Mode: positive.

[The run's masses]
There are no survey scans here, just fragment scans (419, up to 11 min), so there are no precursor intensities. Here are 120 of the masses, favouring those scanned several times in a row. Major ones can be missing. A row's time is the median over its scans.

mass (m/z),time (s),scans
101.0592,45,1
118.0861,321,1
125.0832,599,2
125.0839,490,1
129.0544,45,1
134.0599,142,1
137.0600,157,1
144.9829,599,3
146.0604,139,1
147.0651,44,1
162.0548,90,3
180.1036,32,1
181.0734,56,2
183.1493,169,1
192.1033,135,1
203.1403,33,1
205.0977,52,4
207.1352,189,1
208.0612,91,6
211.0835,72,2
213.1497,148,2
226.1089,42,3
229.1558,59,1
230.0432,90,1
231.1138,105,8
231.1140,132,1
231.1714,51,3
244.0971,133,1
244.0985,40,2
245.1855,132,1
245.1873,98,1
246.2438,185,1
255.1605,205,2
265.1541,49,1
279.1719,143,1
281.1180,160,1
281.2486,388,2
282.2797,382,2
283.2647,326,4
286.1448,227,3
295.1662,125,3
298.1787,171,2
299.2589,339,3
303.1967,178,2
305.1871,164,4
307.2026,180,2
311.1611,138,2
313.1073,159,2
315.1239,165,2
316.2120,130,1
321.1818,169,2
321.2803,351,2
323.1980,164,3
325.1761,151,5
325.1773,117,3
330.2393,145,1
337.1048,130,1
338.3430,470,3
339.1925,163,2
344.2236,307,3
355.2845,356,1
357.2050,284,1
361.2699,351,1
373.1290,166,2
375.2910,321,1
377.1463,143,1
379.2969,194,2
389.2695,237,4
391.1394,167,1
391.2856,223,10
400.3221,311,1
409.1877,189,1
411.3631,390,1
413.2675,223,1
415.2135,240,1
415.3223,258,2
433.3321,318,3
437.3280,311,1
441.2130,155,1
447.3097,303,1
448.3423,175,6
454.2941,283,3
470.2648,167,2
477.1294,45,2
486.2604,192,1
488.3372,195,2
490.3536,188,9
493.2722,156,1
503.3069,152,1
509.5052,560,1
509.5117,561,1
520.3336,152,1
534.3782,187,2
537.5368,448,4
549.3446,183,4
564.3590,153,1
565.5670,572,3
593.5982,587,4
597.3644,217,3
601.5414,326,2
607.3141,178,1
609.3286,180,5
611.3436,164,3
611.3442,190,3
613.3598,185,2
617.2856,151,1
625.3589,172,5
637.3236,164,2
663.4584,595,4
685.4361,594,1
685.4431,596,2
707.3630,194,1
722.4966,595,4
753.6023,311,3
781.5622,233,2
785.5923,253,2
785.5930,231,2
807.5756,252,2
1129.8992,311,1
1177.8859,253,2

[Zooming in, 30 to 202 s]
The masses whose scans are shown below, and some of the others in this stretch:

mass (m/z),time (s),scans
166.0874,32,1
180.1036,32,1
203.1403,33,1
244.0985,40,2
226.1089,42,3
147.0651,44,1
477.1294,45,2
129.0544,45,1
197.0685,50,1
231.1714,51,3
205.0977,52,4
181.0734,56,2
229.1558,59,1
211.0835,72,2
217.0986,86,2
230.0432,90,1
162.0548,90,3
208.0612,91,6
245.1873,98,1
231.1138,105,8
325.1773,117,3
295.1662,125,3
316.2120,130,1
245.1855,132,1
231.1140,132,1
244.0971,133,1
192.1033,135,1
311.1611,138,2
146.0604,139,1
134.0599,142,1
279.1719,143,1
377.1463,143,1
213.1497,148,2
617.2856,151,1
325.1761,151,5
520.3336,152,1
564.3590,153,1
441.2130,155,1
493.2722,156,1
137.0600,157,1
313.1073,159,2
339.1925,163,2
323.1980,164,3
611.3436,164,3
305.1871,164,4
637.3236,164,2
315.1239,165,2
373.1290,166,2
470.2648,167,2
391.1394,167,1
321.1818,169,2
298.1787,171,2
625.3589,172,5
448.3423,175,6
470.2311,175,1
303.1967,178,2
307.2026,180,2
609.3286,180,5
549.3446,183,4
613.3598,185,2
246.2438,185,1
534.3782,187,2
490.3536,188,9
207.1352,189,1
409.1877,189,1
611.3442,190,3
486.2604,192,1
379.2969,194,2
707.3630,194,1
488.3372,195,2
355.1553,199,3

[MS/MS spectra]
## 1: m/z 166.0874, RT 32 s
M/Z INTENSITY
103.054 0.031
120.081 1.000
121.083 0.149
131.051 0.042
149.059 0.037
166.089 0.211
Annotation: Mass differences fit CH2O2 to 120.081. [M+H]+ of C9H11NO2, probably Phenylalanine, NC(Cc1ccccc1)C(=O)O. Estimated probability 0.83. Likely class: Carboxylic acids and derivatives.
Ranked candidates for C9H11NO2 [M+H]+: Phenylalanine, NC(Cc1ccccc1)C(=O)O: 0.83 | none of these: 0.17

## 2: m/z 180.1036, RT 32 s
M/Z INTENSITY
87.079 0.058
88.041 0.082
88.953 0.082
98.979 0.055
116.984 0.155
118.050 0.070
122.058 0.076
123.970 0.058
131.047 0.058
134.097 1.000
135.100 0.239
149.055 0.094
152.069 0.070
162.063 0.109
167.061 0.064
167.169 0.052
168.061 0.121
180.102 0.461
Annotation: Mass differences fit CH2O2 to 134.097. Small ions: 134.097 C9H12N+.

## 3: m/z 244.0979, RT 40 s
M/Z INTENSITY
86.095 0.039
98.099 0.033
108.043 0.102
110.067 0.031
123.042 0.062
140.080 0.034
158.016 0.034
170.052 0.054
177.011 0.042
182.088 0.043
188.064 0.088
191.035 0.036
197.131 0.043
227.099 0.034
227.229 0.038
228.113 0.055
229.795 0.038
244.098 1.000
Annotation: Ion formula probably C14H14NO3+. This scan alone may not settle the call.

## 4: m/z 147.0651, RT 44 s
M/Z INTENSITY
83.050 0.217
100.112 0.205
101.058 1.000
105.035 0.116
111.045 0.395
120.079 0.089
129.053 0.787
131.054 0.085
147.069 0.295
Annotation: Mass differences fit 2 H2O to 111.045, CH2O2 + H2O to 83.050. Small ions: 83.050 C5H7O+.

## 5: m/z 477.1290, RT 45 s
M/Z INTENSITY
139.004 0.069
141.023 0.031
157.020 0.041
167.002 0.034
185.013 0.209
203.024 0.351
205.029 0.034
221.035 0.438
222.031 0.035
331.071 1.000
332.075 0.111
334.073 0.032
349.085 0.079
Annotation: Reads as metal adduct ion. Estimated probability 0.73.

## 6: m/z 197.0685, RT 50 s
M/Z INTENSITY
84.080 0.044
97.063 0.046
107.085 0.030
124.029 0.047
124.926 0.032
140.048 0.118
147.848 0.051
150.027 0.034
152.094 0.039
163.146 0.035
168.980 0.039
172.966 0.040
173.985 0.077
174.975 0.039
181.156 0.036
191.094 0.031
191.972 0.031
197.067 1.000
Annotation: Ion formula probably C7H9N4O3+. This scan alone may not settle the call.

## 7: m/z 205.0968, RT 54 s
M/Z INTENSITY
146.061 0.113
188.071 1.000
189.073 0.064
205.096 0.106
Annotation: Mass differences fit NH3 to 188.071. [M+H]+ of C11H12N2O2; best candidate, uncertain: Tryptophan, NC(Cc1c[nH]c2ccccc12)C(=O)O. This scan alone may not settle the call. Estimated probability 0.70.
Ranked candidates for C11H12N2O2 [M+H]+: Tryptophan, NC(Cc1c[nH]c2ccccc12)C(=O)O: 0.70 | 2-(1H-indol-3-ylmethylamino)acetic acid, O=C(O)CNCc1c[nH]c2ccccc12: 0.04 | none of these: 0.26

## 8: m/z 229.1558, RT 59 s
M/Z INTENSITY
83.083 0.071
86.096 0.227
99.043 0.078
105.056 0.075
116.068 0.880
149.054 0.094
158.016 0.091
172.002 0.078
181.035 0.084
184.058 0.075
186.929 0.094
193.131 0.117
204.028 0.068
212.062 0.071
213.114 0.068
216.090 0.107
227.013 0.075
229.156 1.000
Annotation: The ion is C11H21N2O3+. This scan alone may not settle the call.

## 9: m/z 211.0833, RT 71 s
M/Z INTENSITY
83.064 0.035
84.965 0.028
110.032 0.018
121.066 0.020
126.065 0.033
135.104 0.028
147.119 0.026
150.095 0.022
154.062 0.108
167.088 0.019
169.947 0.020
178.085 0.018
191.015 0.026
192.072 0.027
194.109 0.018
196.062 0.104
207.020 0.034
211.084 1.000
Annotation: The ion is C8H11N4O3+.

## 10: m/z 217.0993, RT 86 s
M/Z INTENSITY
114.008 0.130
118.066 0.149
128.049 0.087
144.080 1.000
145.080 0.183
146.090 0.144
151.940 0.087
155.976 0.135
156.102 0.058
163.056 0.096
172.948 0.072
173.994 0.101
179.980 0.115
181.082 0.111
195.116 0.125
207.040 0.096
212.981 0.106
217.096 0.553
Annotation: Small ions: 118.066 C8H8N+.

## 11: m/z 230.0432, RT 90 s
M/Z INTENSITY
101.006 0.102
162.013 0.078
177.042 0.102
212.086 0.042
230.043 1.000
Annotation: Ion formula probably C10H9NNaO4+. This ion alone may not settle the call.

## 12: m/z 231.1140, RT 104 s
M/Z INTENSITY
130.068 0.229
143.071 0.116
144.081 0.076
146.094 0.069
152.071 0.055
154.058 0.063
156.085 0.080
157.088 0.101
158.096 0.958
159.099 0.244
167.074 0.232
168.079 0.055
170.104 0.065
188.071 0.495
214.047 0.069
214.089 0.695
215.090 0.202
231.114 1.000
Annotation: The ion is C13H15N2O2+. This scan alone may not settle the call.

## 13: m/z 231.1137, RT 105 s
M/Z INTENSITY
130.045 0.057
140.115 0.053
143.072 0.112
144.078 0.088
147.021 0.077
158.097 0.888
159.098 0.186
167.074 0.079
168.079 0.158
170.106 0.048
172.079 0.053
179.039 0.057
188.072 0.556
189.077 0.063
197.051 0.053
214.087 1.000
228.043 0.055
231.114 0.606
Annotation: Mass differences fit NH3 to 214.087. The ion is C13H15N2O2+. This scan alone may not settle the call.

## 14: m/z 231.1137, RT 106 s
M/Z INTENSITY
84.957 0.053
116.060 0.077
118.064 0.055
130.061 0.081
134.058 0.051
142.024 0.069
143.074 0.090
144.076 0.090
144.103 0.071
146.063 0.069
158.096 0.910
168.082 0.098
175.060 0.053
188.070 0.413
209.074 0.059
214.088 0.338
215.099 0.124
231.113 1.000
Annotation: Mass differences fit NH3 to 214.088. [M+H]+ of C13H14N2O2, probably Tetrahydroharman-3-carboxylic acid, CC1NC(C(=O)O)Cc2c1[nH]c1ccccc21. This scan alone may not settle the call. Estimated probability 0.77.
Ranked candidates for C13H14N2O2 [M+H]+: Tetrahydroharman-3-carboxylic acid, CC1NC(C(=O)O)Cc2c1[nH]c1ccccc21: 0.77 | none of these: 0.23

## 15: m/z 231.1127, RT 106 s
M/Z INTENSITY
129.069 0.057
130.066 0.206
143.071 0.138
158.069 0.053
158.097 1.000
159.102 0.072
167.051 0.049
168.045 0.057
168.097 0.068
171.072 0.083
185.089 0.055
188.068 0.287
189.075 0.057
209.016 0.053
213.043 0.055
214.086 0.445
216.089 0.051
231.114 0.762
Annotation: Mass differences fit NH3 to 214.086. [M+H]+ of C13H14N2O2; best candidate, uncertain: Tetrahydroharman-3-carboxylic acid, CC1NC(C(=O)O)Cc2c1[nH]c1ccccc21. Estimated probability 0.70. Likely class: Harmala alkaloids. This scan alone may not settle the call.
Ranked candidates for C13H14N2O2 [M+H]+: Tetrahydroharman-3-carboxylic acid, CC1NC(C(=O)O)Cc2c1[nH]c1ccccc21: 0.70 | none of these: 0.30

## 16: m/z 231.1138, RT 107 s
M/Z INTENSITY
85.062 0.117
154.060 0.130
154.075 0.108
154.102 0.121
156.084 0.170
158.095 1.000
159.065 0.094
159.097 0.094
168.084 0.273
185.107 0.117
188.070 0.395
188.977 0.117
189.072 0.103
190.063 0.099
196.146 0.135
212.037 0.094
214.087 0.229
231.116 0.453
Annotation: Mass differences fit NH3 to 214.087. Fragments: 214.087 C13H12NO2+, 188.070 C11H10NO2+, 185.107 C12H13N2+. C13H15N2O2+; most likely C13H14N2O2 as [M+H]+. No structure assigned.

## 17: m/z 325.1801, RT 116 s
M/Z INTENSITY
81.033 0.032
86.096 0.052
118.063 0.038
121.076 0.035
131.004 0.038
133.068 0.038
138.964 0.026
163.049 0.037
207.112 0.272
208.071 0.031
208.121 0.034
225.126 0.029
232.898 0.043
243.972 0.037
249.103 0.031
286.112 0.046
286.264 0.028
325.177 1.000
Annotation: Small ions: 121.076 C7H9N2+, 86.096 C5H12N+. Possible markers: 86.096 (leucine or isoleucine immonium).

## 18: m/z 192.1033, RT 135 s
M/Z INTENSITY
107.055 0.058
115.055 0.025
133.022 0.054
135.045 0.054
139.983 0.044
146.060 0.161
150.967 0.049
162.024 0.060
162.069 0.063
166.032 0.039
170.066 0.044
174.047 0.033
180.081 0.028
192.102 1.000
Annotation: Mass differences fit C2H6O to 146.060. Ion formula probably C11H14NO2+. This scan alone may not settle the call.

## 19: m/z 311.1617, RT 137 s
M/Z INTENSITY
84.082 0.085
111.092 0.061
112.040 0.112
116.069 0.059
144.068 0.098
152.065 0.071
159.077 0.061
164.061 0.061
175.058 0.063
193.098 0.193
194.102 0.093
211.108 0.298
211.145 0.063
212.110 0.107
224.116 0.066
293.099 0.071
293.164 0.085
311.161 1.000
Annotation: Small ions: 112.040 C5H6NO2+, 111.092 C6H11N2+, 84.082 C5H10N+. Possible markers: 84.082 (lysine or pipecolate immonium).

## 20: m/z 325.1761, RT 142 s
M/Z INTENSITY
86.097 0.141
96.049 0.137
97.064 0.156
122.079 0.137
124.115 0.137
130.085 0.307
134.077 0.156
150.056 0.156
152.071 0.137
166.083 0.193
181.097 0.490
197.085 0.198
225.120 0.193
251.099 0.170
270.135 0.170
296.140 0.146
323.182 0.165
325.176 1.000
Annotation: Ion formula probably C16H25N2O5+. This scan alone may not settle the call.

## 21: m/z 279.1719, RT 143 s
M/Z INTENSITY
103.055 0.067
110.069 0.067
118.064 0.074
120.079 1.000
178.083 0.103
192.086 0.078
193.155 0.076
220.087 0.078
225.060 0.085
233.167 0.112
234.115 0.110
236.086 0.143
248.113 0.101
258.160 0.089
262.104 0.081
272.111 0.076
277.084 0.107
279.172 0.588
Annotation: Mass differences fit CH2O2 to 233.167. The ion is C15H23N2O3+. This scan alone may not settle the call.

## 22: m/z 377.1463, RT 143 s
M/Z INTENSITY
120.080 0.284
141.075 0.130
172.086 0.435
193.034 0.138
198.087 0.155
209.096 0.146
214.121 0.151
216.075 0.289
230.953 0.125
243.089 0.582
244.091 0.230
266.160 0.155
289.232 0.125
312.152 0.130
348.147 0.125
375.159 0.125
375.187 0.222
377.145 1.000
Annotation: Assigned ions: 209.096 C15H13O+, 198.087 C8H12N3O3+, 172.086 C10H10N3+, 120.080 C8H10N+. [M+H]+ of C17H20N4O6; best candidate, uncertain: Riboflavin, Cc1cc2nc3c(=O)[nH]c(=O)nc-3n(CC(O)C(O)C(O)CO)c2cc1C. Estimated probability 0.56. Likely class: Pteridines and derivatives.
Ranked candidates for C17H20N4O6 [M+H]+: Riboflavin, Cc1cc2nc3c(=O)[nH]c(=O)nc-3n(CC(O)C(O)C(O)CO)c2cc1C: 0.56 | Cc1ccc2c(nc3c(=O)[nH]c(=O)nc-3n2CC(O)C(O)C(O)CO)c1C: 0.09 | none of these: 0.35

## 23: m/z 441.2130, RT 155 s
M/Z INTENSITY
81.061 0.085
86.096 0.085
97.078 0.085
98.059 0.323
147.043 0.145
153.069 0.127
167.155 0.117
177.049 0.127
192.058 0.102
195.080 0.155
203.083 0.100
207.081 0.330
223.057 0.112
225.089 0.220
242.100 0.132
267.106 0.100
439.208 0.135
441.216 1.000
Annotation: Small ions: 167.155 C10H19N2+, 86.096 C5H12N+. Possible markers: 86.096 (leucine or isoleucine immonium).

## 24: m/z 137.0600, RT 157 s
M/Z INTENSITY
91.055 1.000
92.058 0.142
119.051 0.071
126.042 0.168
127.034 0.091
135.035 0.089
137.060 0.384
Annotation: Mass differences fit CH2O2 to 91.055. C8H9O2+; most likely C8H8O2 as [M+H]+. No structure assigned. This scan alone may not settle the call. Estimated probability 0.82.
Ranked candidates for C8H8O2 [M+H]+: Phenylacetic acid, O=C(O)Cc1ccccc1: 0.25 | 2-Hydroxyacetophenone, O=C(CO)c1ccccc1: 0.04 | none of these: 0.71

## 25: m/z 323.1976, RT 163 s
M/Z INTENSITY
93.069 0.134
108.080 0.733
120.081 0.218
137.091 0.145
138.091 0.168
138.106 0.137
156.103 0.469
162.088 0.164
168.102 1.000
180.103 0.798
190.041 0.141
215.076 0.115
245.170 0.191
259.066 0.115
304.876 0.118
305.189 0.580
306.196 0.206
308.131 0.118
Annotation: Assigned ions: 168.102 C9H14NO2+, 156.103 C8H14NO2+, 108.080 C7H10N+. Ion formula probably C17H27N2O4+. Estimated probability 0.53.

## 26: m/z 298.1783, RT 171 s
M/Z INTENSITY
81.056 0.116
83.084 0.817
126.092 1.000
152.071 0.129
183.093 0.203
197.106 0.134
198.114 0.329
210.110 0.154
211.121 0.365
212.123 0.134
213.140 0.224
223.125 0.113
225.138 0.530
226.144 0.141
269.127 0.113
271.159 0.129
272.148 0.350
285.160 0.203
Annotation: Small ions: 152.071 C8H10NO2+, 126.092 C7H12NO+.

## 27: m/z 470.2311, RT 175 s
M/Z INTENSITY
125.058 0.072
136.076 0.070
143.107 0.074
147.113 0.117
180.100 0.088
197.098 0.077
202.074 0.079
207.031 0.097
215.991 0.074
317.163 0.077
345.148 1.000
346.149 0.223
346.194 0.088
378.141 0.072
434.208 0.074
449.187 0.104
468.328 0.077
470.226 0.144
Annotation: Small ions: 147.113 C6H15N2O2+, 143.107 C8H15O2+, 136.076 C8H10NO+.

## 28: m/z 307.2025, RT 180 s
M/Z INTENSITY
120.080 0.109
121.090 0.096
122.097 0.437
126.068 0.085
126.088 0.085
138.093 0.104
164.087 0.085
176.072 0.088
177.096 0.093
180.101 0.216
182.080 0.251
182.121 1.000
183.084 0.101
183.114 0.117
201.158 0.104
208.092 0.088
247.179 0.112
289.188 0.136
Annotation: C17H27N2O3+; most likely C17H26N2O3 as [M+H]+. No structure assigned. This scan alone may not settle the call. Estimated probability 0.73.

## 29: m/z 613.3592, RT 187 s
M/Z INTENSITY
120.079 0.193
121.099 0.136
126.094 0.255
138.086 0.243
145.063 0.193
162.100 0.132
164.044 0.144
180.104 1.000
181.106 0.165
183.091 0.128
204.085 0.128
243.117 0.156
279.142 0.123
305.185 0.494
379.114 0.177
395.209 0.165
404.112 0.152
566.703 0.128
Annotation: Ion formula probably C33H49N4O7+. This scan alone may not settle the call.

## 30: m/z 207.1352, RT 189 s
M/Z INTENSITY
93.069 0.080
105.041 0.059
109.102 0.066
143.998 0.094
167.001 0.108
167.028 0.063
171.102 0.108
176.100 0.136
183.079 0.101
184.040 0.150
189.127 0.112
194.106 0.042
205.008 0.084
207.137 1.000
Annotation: The ion is C11H20NaO2+. This ion alone may not settle the call.

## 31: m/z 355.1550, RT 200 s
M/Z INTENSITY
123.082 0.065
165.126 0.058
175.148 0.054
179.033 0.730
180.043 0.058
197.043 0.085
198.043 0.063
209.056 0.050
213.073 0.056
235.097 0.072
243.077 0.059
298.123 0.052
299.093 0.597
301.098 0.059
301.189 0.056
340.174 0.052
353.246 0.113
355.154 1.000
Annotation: Mass differences fit C4H8 to 299.093. Fragments: 299.093 C17H15O5+, 235.097 C13H15O4+, 197.043 C9H9O5+, 179.033 C9H7O4+. [M+H]+ of C21H22O5; a weak lead is isoxanthohumol, COc1cc(O)c(CC=C(C)C)c2c1C(=O)CC(c1ccc(O)cc1)O2 or something close to it. Estimated probability 0.56.
Ranked candidates for C21H22O5 [M+H]+: isoxanthohumol, COc1cc(O)c(CC=C(C)C)c2c1C(=O)CC(c1ccc(O)cc1)O2: 0.26 | Mundulea flavanone B, COc1cc(O)c2c(c1CC=C(C)C)OC(c1ccc(O)cc1)CC2=O: 0.08 | CC(C)=CCc1c(O)cc(CO)c2c1OC(c1ccc(O)cc1)CC2=O: 0.07 | 6-Methyl-8-prenylnaringenin, CC(C)=CCc1c(O)c(C)c(O)c2c1OC(c1ccc(O)cc1)CC2=O: 0.05 | none of these: 0.54

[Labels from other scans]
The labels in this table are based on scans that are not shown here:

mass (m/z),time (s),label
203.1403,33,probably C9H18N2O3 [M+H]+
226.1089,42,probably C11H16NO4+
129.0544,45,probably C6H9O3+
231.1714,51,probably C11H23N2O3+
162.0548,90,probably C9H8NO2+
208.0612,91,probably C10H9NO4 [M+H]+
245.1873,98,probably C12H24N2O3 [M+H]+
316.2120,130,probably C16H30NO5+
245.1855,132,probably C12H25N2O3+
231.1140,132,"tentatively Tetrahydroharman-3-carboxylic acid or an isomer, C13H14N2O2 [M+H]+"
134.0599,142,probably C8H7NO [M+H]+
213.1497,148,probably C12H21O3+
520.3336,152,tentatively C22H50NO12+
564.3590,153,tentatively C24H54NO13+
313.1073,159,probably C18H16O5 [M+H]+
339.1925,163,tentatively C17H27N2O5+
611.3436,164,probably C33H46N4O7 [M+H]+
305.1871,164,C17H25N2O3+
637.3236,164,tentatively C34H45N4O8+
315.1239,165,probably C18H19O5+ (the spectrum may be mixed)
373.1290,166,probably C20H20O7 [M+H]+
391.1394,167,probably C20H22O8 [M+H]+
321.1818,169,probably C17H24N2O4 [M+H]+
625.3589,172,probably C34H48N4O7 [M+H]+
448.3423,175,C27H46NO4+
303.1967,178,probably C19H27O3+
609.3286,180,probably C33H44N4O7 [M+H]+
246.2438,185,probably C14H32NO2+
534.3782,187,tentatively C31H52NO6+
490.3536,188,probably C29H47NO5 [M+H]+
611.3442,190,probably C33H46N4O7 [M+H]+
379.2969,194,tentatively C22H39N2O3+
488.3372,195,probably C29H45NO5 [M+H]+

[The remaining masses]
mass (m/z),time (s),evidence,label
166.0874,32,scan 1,"likely Phenylalanine, C9H11NO2 [M+H]+"
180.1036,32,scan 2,not assigned
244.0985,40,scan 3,tentatively C14H14NO3+
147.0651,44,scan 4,not assigned
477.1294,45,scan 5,probably a metal adduct ion
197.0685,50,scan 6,tentatively C7H9N4O3+
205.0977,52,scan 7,"tentatively Tryptophan, C11H12N2O2 [M+H]+"
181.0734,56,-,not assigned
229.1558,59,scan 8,probably C11H21N2O3+
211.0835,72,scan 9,probably C8H11N4O3+
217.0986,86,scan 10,not assigned
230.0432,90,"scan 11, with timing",probably [M+Na]+ of the molecule that gives 208.0612 (C10H9NO4)
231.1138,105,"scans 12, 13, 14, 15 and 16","likely Tetrahydroharman-3-carboxylic acid, C13H14N2O2 [M+H]+"
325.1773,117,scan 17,not assigned
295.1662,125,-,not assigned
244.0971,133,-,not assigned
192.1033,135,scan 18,tentatively C11H14NO2+
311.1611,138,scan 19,not assigned
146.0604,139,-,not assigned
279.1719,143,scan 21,probably C15H23N2O3+
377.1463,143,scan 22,"tentatively Riboflavin, C17H20N4O6 [M+H]+"
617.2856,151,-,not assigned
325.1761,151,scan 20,tentatively C16H25N2O5+
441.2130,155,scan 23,not assigned
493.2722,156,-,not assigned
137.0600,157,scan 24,probably C8H8O2 [M+H]+
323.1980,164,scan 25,tentatively C17H27N2O4+
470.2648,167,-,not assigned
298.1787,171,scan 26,not assigned
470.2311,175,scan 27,not assigned
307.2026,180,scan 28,probably C17H26N2O3 [M+H]+
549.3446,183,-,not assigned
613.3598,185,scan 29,tentatively C33H49N4O7+
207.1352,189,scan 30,probably C11H20NaO2+
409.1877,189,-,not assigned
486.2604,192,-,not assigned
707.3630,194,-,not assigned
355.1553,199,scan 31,"tentatively isoxanthohumol or an isomer, C21H22O5 [M+H]+"

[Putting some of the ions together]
- At 91 s, 2 masses probably come from one molecule, C10H9NO4: 208.0612 [M+H]+ and 230.0432 [M+Na]+.